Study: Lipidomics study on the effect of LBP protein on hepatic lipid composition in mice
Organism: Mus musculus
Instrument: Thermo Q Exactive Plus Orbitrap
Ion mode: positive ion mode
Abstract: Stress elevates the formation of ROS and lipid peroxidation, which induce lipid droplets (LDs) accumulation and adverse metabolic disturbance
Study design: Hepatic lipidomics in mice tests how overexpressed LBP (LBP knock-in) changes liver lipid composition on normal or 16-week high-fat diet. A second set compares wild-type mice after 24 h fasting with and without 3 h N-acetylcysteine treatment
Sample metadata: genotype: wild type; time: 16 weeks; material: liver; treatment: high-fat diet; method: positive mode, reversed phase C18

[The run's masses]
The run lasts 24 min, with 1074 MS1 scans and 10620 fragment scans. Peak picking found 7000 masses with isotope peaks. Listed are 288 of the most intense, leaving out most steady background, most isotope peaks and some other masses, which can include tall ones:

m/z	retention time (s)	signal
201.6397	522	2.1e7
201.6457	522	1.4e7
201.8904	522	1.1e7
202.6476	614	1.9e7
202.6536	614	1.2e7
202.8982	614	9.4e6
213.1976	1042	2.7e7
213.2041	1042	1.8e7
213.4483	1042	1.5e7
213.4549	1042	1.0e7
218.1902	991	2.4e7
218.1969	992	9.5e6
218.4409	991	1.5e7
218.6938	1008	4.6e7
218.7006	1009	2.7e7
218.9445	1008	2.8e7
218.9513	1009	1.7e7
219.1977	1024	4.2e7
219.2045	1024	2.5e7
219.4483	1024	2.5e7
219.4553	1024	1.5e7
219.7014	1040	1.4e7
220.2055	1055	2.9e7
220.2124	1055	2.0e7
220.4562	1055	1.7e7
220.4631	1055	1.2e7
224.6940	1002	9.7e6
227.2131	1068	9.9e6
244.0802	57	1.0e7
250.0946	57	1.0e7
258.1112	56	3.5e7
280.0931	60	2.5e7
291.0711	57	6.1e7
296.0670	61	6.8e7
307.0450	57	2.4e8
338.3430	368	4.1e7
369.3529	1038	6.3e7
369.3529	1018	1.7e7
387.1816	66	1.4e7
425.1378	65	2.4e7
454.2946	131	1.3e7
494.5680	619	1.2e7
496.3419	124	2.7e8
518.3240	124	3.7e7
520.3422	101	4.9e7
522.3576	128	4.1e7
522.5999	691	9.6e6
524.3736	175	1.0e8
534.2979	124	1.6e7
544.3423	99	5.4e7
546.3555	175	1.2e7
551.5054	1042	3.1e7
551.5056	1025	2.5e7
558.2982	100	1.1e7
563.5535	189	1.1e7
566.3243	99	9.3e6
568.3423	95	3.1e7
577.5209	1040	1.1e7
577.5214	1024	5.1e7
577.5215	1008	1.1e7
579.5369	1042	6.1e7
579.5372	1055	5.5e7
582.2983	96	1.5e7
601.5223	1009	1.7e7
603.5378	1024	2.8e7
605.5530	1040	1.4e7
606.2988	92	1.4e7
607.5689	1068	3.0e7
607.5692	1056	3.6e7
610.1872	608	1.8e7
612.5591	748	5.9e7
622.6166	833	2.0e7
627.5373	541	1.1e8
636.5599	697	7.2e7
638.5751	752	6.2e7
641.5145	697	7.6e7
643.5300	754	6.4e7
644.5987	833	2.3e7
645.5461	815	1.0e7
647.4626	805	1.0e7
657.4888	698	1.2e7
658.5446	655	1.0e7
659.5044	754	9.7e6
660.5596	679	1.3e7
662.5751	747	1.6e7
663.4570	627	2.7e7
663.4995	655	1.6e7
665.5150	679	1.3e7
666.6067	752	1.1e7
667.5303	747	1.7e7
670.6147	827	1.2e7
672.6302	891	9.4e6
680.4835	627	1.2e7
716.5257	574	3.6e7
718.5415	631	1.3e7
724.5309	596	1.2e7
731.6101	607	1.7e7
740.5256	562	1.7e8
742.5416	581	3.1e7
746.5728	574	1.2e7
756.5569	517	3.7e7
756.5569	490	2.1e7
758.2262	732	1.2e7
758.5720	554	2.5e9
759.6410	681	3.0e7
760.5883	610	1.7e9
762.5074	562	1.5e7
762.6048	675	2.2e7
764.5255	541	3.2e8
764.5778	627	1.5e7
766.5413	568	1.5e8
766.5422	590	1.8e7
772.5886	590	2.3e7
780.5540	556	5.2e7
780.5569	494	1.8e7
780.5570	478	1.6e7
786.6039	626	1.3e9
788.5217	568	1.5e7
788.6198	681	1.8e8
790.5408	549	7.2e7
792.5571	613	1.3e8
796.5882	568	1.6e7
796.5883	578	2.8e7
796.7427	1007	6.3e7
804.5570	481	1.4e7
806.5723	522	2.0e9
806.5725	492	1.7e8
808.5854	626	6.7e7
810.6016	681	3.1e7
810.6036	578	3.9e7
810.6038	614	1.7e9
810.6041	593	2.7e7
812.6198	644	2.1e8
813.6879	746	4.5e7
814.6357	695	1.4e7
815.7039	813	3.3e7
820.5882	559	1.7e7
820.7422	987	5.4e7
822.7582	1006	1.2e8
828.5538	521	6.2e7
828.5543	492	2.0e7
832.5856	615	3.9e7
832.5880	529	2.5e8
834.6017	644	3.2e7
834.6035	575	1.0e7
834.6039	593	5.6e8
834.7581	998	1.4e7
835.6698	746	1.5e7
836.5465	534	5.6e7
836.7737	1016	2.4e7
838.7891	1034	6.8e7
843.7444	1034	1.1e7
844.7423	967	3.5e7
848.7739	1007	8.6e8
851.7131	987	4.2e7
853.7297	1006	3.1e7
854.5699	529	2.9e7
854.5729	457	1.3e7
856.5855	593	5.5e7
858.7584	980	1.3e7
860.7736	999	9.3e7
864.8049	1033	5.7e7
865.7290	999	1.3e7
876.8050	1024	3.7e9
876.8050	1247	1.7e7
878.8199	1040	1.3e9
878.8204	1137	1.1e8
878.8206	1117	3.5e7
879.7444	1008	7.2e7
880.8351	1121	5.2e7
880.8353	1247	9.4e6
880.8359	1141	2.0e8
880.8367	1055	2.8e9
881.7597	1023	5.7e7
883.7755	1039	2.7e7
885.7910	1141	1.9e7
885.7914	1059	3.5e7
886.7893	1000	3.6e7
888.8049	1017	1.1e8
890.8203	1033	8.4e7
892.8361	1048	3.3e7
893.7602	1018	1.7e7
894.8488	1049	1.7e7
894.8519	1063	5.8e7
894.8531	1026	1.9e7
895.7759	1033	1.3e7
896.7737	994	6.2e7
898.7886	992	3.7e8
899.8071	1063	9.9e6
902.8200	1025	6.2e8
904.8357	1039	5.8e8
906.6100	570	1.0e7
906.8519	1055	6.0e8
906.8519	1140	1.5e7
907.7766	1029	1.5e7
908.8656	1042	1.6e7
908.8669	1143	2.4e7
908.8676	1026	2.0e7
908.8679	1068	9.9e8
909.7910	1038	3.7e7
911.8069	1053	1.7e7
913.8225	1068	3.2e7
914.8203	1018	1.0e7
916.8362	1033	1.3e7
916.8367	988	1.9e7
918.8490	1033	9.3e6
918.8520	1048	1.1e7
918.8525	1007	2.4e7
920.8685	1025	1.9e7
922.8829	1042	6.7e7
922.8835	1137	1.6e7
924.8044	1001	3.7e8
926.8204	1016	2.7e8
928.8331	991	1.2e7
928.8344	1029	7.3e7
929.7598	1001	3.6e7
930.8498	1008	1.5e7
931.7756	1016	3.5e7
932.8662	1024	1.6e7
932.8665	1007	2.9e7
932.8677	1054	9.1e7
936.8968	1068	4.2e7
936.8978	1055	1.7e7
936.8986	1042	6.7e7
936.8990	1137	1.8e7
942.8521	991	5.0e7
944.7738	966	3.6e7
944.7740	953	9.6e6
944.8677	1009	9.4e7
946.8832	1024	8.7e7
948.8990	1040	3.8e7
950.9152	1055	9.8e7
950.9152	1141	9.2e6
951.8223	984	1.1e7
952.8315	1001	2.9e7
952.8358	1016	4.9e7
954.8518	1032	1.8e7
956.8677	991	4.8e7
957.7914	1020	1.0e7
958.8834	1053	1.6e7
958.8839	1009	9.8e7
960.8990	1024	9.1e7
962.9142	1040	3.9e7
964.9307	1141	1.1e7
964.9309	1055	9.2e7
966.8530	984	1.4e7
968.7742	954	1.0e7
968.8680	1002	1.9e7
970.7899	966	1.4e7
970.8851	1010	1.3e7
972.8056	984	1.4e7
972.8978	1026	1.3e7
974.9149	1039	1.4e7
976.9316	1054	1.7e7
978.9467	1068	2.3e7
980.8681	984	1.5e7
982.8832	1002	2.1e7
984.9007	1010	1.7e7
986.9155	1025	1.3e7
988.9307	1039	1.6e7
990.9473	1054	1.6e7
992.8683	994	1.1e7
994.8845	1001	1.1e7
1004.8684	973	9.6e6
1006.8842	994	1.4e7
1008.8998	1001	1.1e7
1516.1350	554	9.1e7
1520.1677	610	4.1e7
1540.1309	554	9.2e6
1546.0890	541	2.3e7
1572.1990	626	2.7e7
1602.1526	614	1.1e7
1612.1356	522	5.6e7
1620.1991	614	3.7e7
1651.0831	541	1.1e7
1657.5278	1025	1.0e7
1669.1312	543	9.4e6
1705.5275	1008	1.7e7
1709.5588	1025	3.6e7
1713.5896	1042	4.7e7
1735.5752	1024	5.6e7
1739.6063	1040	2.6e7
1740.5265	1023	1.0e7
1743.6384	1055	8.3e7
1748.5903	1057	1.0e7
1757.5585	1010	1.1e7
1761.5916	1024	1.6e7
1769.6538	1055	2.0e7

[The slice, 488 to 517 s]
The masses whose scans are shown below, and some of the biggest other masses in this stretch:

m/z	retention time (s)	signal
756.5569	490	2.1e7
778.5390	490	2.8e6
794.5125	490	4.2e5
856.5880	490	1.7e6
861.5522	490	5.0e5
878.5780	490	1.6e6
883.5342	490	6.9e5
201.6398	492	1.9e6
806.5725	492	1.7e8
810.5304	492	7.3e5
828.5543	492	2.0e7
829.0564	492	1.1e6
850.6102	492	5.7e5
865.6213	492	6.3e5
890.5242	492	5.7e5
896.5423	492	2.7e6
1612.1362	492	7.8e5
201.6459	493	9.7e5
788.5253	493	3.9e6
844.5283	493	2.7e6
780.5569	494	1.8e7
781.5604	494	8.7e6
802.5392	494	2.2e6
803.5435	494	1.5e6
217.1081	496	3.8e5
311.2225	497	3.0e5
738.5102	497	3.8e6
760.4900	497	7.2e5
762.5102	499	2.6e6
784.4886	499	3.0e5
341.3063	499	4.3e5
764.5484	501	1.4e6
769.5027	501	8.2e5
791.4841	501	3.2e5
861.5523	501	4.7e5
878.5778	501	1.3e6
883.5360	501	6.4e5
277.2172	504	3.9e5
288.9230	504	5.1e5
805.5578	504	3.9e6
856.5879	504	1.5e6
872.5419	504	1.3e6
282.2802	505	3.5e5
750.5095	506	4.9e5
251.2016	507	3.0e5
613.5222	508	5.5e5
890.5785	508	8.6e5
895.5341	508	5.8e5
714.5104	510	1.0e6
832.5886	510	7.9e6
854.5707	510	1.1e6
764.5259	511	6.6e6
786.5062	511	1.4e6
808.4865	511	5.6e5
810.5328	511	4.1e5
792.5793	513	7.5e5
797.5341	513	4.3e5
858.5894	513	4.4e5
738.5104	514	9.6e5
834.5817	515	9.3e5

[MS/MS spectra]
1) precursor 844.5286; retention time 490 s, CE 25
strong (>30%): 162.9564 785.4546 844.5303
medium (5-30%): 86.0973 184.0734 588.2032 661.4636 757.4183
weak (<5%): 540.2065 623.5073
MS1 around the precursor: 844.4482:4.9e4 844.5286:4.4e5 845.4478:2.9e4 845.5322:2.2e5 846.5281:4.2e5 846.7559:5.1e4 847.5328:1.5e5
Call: Best ion formula, uncertain: C46H80KNO8P+. This ion alone may not settle the call. Estimated probability 0.79.
Peak assignments:
- 844.5303: C46H80KNO8P+ precursor
- 162.9564: C2H5KO4P+
- 86.0973: C5H12N+

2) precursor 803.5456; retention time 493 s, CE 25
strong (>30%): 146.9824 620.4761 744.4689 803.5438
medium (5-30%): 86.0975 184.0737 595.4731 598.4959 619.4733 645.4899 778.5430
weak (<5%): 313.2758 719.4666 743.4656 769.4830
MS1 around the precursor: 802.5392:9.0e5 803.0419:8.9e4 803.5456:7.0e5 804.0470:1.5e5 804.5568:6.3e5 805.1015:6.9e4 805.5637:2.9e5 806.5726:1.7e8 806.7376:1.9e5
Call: Likely the lipid PC 36:5 (C44H78NO8P, [M+Na]+). The selected precursor is its M+1 isotope peak. Estimated probability 0.87.

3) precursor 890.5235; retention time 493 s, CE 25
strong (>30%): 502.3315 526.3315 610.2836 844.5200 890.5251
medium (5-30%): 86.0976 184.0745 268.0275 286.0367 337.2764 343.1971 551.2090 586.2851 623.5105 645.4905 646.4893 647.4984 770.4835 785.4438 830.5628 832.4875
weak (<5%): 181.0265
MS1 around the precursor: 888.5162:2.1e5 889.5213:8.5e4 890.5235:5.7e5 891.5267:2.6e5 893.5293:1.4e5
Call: Losses from the precursor: CH2O2 to 844.5200. By mass alone: 86.0976 C5H12N+.

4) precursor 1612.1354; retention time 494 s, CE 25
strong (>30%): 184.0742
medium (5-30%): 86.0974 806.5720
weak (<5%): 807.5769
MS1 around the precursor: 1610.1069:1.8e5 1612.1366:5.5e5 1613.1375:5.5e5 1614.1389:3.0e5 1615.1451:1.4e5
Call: Likely the lipid PC 38:6 (C46H80NO8P, [2M+H]+). This ion alone may not settle the call. Estimated probability 0.76.
Peak assignments:
- 184.0742: C5H15NO4P+
- 86.0974: C5H12N+

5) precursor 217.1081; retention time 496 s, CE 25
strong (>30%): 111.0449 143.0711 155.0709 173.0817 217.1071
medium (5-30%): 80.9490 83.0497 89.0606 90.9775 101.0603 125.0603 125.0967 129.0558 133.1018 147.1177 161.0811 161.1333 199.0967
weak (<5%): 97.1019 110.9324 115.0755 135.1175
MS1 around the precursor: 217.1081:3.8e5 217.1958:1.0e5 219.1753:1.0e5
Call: By mass alone: 147.1177 C11H15+, 143.0711 C7H11O3+, 129.0558 C6H9O3+, 125.0967 C8H13O+, 111.0449 C6H7O2+, 101.0603 C5H9O2+, 89.0606 C4H9O2+, 83.0497 C5H7O+.

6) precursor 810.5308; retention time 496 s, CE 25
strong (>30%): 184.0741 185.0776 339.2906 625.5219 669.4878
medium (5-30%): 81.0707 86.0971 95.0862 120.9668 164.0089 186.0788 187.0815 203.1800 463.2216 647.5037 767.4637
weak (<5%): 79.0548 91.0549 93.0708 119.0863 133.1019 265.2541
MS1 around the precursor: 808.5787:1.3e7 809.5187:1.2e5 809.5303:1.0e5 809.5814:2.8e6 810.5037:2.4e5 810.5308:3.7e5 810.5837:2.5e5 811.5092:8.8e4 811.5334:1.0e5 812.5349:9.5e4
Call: The ion is C44H77NO10P+. A better scan would help confirm this. The spectrum may be mixed.

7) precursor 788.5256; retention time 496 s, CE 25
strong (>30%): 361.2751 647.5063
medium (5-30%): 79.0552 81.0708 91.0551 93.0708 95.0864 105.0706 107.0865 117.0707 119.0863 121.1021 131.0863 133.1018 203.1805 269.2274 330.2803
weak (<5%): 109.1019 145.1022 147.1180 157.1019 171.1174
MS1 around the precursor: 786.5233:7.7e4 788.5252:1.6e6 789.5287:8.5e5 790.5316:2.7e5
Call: PE 40:8, C45H74NO8P, [M+H]+; phosphatidylethanolamine by its class-specific fragments.
Peak assignments:
- 203.1805: C15H23+
- 147.1180: C11H15+
- 133.1018: C10H13+
- 131.0863: C10H11+
- 121.1021: C9H13+
- 119.0863: C9H11+
- 117.0707: C9H9+
- 109.1019: C8H13+
- 107.0865: C8H11+
- 105.0706: C8H9+
- 95.0864: C7H11+
- 93.0708: C7H9+
- 91.0551: C7H7+
- 81.0708: C6H9+
- 79.0552: C6H7+

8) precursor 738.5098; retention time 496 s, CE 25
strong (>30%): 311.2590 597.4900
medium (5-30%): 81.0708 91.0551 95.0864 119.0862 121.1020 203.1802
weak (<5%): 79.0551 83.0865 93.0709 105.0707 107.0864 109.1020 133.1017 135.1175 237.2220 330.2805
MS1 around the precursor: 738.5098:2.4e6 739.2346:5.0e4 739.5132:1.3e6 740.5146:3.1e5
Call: [M+H]+ of PE 36:5, C41H72NO8P (rule-based lipid annotation).
Peak assignments:
- 203.1802: C15H23+
- 135.1175: C10H15+
- 121.1020: C9H13+
- 119.0862: C9H11+
- 95.0864: C7H11+
- 91.0551: C7H7+
- 81.0708: C6H9+

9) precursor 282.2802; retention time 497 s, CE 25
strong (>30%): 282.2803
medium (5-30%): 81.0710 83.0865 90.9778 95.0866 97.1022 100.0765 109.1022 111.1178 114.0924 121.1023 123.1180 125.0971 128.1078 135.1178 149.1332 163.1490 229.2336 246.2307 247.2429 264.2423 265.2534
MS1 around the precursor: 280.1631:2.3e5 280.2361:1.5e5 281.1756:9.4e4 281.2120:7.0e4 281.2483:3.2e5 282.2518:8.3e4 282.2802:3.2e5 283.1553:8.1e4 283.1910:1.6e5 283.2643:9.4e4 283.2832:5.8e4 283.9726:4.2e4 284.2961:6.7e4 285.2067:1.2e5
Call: The ion is C18H36NO+. Estimated probability 1.00. Class: Fatty Acyls.
Peak assignments:
- 282.2803: C18H36NO+ precursor
- 149.1332: C11H17+
- 135.1178: C10H15+
- 128.1078: C7H14NO+
- 125.0971: C8H13O+
- 123.1180: C9H15+
- 121.1023: C9H13+
- 114.0924: C6H12NO+
- 111.1178: C8H15+
- 109.1022: C8H13+
- 100.0765: C5H10NO+
- 97.1022: C7H13+
- 95.0866: C7H11+
- 83.0865: C6H11+
- 81.0710: C6H9+

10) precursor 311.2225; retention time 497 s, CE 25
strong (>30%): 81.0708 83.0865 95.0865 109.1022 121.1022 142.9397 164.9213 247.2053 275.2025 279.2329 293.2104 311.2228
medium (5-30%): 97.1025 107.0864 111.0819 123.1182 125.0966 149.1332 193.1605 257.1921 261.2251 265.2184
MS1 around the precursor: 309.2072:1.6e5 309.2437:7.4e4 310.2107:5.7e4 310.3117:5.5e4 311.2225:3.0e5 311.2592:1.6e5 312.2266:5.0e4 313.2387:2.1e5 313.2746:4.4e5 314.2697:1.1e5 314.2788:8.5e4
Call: The ion is C18H31O4+. A better scan would help confirm this. Estimated probability 0.96.
Peak assignments:
- 311.2228: C18H31O4+ precursor
- 275.2025: C18H27O2+ loss of 2 H2O
- 265.2184: C17H29O2+ loss of CH2O2
- 257.1921: C18H25O+ loss of 3 H2O
- 193.1605: C13H21O+
- 149.1332: C11H17+
- 125.0966: C8H13O+
- 123.1182: C9H15+
- 121.1022: C9H13+
- 111.0819: C7H11O+
- 109.1022: C8H13+
- 107.0864: C8H11+
- 97.1025: C7H13+
- 95.0865: C7H11+
- 83.0865: C6H11+
- 81.0708: C6H9+

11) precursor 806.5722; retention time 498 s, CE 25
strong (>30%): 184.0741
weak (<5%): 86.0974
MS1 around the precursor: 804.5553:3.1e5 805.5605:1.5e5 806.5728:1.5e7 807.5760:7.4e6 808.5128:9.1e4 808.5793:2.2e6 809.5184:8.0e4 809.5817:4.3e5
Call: Elutes with scan 4, and together they fit one molecule, C46H80NO8P, as [2M+H]+ there and [M+H]+ here. Lipid PC 38:6 (C46H80NO8P, [M+H]+); chains and positions are not fixed. Estimated probability 0.97.
Peak assignments:
- 184.0741: C5H15NO4P+
- 86.0974: C5H12N+

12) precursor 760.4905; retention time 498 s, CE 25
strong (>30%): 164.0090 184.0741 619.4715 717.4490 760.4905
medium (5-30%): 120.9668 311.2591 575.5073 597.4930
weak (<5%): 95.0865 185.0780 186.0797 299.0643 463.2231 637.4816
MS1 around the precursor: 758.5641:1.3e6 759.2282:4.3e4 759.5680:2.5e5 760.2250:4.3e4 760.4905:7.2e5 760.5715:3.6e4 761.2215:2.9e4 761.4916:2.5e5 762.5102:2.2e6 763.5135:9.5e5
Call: Elutes with scan 8, and together they fit one molecule, C41H72NO8P, as [M+H]+ there and [M+Na]+ here. That would make the ion C41H72NNaO8P+.

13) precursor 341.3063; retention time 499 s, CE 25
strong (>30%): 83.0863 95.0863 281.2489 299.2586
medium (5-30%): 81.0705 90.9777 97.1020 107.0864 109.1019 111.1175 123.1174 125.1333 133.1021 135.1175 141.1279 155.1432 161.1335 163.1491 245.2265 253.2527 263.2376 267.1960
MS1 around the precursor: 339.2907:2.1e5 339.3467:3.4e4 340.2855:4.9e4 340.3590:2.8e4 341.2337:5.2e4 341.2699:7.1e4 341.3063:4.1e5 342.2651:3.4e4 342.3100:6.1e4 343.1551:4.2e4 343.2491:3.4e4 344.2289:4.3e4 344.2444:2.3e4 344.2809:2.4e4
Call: Ion C21H41O3+, likely [M+H]+ of C21H40O3; structure open. Estimated probability 0.83.
Peak assignments:
- 281.2489: C18H33O2+ loss of C3H8O
- 163.1491: C12H19+
- 161.1335: C12H17+
- 141.1279: C9H17O+
- 135.1175: C10H15+
- 133.1021: C10H13+
- 125.1333: C9H17+
- 123.1174: C9H15+
- 111.1175: C8H15+
- 109.1019: C8H13+
- 107.0864: C8H11+
- 97.1020: C7H13+
- 95.0863: C7H11+
- 83.0863: C6H11+
- 81.0705: C6H9+

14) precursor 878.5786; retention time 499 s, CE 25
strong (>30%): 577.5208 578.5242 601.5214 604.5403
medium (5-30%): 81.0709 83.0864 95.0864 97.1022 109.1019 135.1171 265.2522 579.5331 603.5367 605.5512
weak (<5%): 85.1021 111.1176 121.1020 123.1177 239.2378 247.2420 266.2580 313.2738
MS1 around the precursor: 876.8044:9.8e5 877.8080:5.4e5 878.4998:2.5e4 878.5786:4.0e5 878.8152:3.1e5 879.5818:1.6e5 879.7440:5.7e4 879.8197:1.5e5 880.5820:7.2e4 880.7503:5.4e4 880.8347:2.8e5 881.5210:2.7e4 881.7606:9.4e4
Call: PI 36:3, C45H81O13P, [M+NH4]+; phosphatidylinositol by its class-specific fragments.
Peak assignments:
- 135.1171: C10H15+
- 109.1019: C8H13+
- 97.1022: C7H13+
- 95.0864: C7H11+
- 83.0864: C6H11+
- 81.0709: C6H9+

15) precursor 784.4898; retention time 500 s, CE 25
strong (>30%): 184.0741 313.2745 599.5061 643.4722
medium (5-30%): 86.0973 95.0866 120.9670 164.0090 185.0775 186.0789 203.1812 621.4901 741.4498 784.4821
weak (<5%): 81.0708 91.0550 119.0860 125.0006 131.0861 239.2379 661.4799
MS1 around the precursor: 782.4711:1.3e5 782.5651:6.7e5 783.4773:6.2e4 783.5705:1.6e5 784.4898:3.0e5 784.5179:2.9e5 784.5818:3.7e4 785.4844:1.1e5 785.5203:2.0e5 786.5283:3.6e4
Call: Losses from the precursor: C2H8NO4P to 643.4722. By mass alone: 95.0866 C7H11+, 86.0973 C5H12N+. The spectrum may be mixed.

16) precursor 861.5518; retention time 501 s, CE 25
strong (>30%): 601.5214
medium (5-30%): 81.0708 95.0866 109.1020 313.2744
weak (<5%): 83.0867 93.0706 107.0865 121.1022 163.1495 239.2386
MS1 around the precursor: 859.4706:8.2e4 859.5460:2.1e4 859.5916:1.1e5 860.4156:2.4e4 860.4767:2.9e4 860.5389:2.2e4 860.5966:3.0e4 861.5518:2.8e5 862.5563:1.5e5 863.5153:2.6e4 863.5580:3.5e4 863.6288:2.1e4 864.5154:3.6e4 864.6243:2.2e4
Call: Appears at about the same time as scan 14, and the two masses fit one molecule, C45H81O13P, as [M+NH4]+ there and [M+H]+ here. The ion is then C45H82O13P+.

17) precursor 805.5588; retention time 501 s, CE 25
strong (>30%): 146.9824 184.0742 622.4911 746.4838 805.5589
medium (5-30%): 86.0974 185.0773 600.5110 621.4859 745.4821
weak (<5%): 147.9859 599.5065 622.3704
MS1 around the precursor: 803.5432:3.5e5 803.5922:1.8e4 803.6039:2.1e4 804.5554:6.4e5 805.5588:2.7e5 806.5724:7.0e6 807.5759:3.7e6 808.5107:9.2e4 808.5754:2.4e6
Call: Lipid PC 38:7 (C46H78NO8P, [M+H]+); chains and positions are not fixed. The selected precursor is its M+1 isotope peak. Estimated probability 0.92.

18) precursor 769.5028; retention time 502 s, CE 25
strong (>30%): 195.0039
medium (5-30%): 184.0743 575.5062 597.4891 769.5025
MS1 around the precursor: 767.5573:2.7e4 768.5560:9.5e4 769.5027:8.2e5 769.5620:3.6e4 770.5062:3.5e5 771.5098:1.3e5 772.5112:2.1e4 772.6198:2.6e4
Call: Ion C40H75NaO10P+, likely [M+Na]+ of C40H75O10P; structure open. Estimated probability 0.87. Class: Glycerophospholipids.
Peak assignments:
- 769.5025: C40H75NaO10P+ precursor
- 195.0039: C3H9NaO6P+

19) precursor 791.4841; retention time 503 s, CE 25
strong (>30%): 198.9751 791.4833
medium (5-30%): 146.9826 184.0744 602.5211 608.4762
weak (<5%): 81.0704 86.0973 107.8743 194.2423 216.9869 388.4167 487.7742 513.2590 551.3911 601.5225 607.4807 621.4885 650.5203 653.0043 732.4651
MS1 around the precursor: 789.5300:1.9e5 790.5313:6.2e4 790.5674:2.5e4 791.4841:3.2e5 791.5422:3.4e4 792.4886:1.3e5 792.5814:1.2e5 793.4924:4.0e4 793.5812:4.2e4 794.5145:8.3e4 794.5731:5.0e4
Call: Appears at about the same time as scan 18, and the two masses fit one molecule, C40H75O10P, as [M+Na]+ there and [M+2Na-H]+ here. Without that clue: By mass alone: 86.0973 C5H12N+, 81.0704 C6H9+.

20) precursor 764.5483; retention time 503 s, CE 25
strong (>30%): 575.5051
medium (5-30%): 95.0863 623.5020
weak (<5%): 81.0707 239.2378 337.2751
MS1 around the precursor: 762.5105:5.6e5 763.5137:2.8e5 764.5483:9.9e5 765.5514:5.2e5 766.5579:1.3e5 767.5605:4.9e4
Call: Appears at about the same time as scan 18, and together they fit one molecule, C40H75O10P, as [M+Na]+ there and [M+NH4]+ here. PG 34:2, C40H75O10P, [M+NH4]+; phosphatidylglycerol (or its isomer BMP) by its class-specific fragments.
Peak assignments:
- 95.0863: C7H11+
- 81.0707: C6H9+

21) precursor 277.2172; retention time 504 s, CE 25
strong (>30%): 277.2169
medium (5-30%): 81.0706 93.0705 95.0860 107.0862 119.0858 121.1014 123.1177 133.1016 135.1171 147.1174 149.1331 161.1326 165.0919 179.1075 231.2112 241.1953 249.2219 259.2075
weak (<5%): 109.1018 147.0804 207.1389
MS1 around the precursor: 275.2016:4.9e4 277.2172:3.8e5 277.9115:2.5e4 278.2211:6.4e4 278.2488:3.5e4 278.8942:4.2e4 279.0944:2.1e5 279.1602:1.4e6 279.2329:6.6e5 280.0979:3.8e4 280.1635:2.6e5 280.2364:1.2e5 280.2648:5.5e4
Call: The ion is C18H29O2+. Estimated probability 1.00.
Peak assignments:
- 277.2169: C18H29O2+ precursor
- 259.2075: C18H27O+ loss of H2O
- 207.1389: C13H19O2+ loss of C5H10
- 179.1075: C11H15O2+ loss of C7H14
- 165.0919: C10H13O2+
- 149.1331: C11H17+
- 147.1174: C11H15+
- 135.1171: C10H15+
- 133.1016: C10H13+
- 123.1177: C9H15+
- 121.1014: C9H13+
- 119.0858: C9H11+
- 109.1018: C8H13+
- 107.0862: C8H11+
- 95.0860: C7H11+
- 93.0705: C7H9+
- 81.0706: C6H9+

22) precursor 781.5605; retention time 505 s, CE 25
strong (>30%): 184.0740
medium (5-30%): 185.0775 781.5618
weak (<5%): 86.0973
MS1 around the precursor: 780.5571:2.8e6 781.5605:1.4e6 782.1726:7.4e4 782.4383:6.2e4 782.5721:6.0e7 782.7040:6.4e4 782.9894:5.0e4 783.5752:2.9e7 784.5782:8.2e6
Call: Lipid PC 36:5 (C44H78NO8P, [M+H]+); chains and positions are not fixed. The selected precursor is its M+1 isotope peak. Estimated probability 0.93.

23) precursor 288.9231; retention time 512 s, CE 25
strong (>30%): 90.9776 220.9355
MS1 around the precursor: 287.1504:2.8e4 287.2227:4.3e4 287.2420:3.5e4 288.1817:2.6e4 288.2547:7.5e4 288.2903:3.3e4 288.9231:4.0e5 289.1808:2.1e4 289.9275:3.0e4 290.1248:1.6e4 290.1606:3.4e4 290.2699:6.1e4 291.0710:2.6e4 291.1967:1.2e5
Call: Reads as inorganic or metal-containing ion. Estimated probability 0.65.

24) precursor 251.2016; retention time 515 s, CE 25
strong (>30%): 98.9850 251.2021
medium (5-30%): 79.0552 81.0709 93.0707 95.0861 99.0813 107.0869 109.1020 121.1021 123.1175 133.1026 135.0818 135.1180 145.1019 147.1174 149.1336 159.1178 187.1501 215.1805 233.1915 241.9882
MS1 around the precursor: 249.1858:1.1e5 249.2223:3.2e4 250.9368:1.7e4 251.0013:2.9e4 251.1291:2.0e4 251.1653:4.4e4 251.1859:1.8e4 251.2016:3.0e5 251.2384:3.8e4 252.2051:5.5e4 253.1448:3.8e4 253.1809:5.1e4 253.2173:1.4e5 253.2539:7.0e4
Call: The ion is C16H27O2+. Estimated probability 1.00.
Peak assignments:
- 251.2021: C16H27O2+ precursor
- 233.1915: C16H25O+ loss of H2O
- 215.1805: C16H23+ loss of 2 H2O
- 187.1501: C14H19+
- 149.1336: C11H17+
- 147.1174: C11H15+
- 135.1180: C10H15+
- 135.0818: C9H11O+
- 133.1026: C10H13+
- 123.1175: C9H15+
- 121.1021: C9H13+
- 109.1020: C8H13+
- 107.0869: C8H11+
- 99.0813: C6H11O+
- 95.0861: C7H11+
- 93.0707: C7H9+
- 81.0709: C6H9+
- 79.0552: C6H7+

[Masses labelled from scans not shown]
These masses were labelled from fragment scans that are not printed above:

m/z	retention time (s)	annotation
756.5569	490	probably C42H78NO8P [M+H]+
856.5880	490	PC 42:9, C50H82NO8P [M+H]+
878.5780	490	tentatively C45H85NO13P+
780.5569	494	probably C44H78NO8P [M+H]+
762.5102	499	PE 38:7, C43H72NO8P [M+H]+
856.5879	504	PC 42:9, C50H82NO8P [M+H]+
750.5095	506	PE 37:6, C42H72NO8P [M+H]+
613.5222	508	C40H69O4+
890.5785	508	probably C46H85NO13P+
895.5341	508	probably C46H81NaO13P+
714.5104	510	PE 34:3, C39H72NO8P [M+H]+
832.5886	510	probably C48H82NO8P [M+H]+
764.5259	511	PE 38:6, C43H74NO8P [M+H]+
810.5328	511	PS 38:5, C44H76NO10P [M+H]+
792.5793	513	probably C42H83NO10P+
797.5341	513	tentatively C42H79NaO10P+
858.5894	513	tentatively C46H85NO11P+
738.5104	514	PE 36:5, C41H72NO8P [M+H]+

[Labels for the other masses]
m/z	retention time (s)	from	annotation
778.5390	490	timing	probably [M+Na]+ of the molecule that gives 756.5569 (C42H78NO8P)
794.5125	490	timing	probably [M+K]+ of the molecule that gives 756.5569 (C42H78NO8P)
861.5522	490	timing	probably [M+H]+ of the molecule that gives 878.5780 (tentatively C45H81O13P)
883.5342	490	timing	probably [M+Na]+ of the molecule that gives 878.5780 (tentatively C45H81O13P)
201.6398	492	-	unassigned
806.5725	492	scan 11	PC 38:6, C46H80NO8P [M+H]+
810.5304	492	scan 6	probably C44H77NO10P+ (the spectrum may be mixed)
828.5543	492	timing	probably [M+Na]+ of the molecule that gives 806.5725 (PC 38:6)
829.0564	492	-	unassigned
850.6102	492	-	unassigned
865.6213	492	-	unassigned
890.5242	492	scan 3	unassigned
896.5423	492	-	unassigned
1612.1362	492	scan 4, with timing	probably [2M+H]+ of the molecule that gives 806.5725 (PC 38:6)
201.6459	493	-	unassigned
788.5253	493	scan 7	PE 40:8, C45H74NO8P [M+H]+
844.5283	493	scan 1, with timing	probably [M+K]+ of the molecule that gives 806.5725 (PC 38:6)
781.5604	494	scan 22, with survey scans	probably an isotope peak of 780.5569
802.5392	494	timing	probably [M+Na]+ of the molecule that gives 780.5569 (C44H78NO8P)
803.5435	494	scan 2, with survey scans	probably an isotope peak of 802.5392
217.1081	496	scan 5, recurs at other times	unassigned (perhaps background, or a peak's tail)
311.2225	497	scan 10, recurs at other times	probably C18H31O4+ (perhaps background, or a peak's tail)
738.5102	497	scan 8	PE 36:5, C41H72NO8P [M+H]+
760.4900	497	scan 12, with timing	probably [M+Na]+ of the molecule that gives 738.5102 (PE 36:5)
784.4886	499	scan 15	unassigned
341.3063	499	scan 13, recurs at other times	probably C21H40O3 [M+H]+ (perhaps background, or a peak's tail)
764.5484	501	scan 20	PG 34:2 or its isomer BMP, C40H75O10P [M+NH4]+
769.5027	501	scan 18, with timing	probably [M+Na]+ of the molecule that gives 764.5484 (PG 34:2 or its isomer BMP)
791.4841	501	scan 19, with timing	probably [M+2Na-H]+ of the molecule that gives 764.5484 (PG 34:2 or its isomer BMP)
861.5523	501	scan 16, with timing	probably [M+H]+ of the molecule that gives 878.5778 (PI 36:3)
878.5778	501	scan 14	PI 36:3, C45H81O13P [M+NH4]+
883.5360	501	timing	probably [M+Na]+ of the molecule that gives 878.5778 (PI 36:3)
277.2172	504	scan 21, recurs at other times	C18H29O2+ (perhaps background, or a peak's tail)
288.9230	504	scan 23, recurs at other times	probably an inorganic or metal-containing ion (perhaps background, or a peak's tail)
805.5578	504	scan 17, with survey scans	probably an isotope peak of 804.5543
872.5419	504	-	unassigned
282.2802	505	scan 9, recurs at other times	C18H36NO+ (perhaps background, or a peak's tail)
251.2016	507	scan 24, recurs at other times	C16H27O2+ (perhaps background, or a peak's tail)
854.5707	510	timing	probably [M+Na]+ of the molecule that gives 832.5886 (C48H82NO8P)
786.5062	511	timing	probably [M+Na]+ of the molecule that gives 764.5259 (PE 38:6)
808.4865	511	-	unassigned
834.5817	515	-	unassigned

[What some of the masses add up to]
- At 490 s, 3 masses probably come from one molecule, C42H78NO8P: 756.5569 [M+H]+, 778.5390 [M+Na]+ and 794.5125 [M+K]+.
- At 490 s, 3 masses probably come from one molecule, C45H81O13P: 878.5780 [M+NH4]+, 861.5522 [M+H]+ and 883.5342 [M+Na]+.
- At 492 s, 4 masses probably come from one molecule, PC 38:6 (C46H80NO8P): 806.5725 [M+H]+, 828.5543 [M+Na]+, 844.5283 [M+K]+ and 1612.1362 [2M+H]+.
- At 494 s, 2 masses probably come from one molecule, C44H78NO8P: 780.5569 [M+H]+ and 802.5392 [M+Na]+.
- At 497 s, 2 masses probably come from one molecule, PE 36:5 (C41H72NO8P): 738.5102 [M+H]+ and 760.4900 [M+Na]+.
- At 501 s, 3 masses probably come from one molecule, PG 34:2 or its isomer BMP (C40H75O10P): 764.5484 [M+NH4]+, 769.5027 [M+Na]+ and 791.4841 [M+2Na-H]+.
- At 501 s, 3 masses probably come from one molecule, PI 36:3 (C45H81O13P): 878.5778 [M+NH4]+, 861.5523 [M+H]+ and 883.5360 [M+Na]+.
- At 510 s, 2 masses probably come from one molecule, C48H82NO8P: 832.5886 [M+H]+ and 854.5707 [M+Na]+.
- At 511 s, 2 masses probably come from one molecule, PE 38:6 (C43H74NO8P): 764.5259 [M+H]+ and 786.5062 [M+Na]+.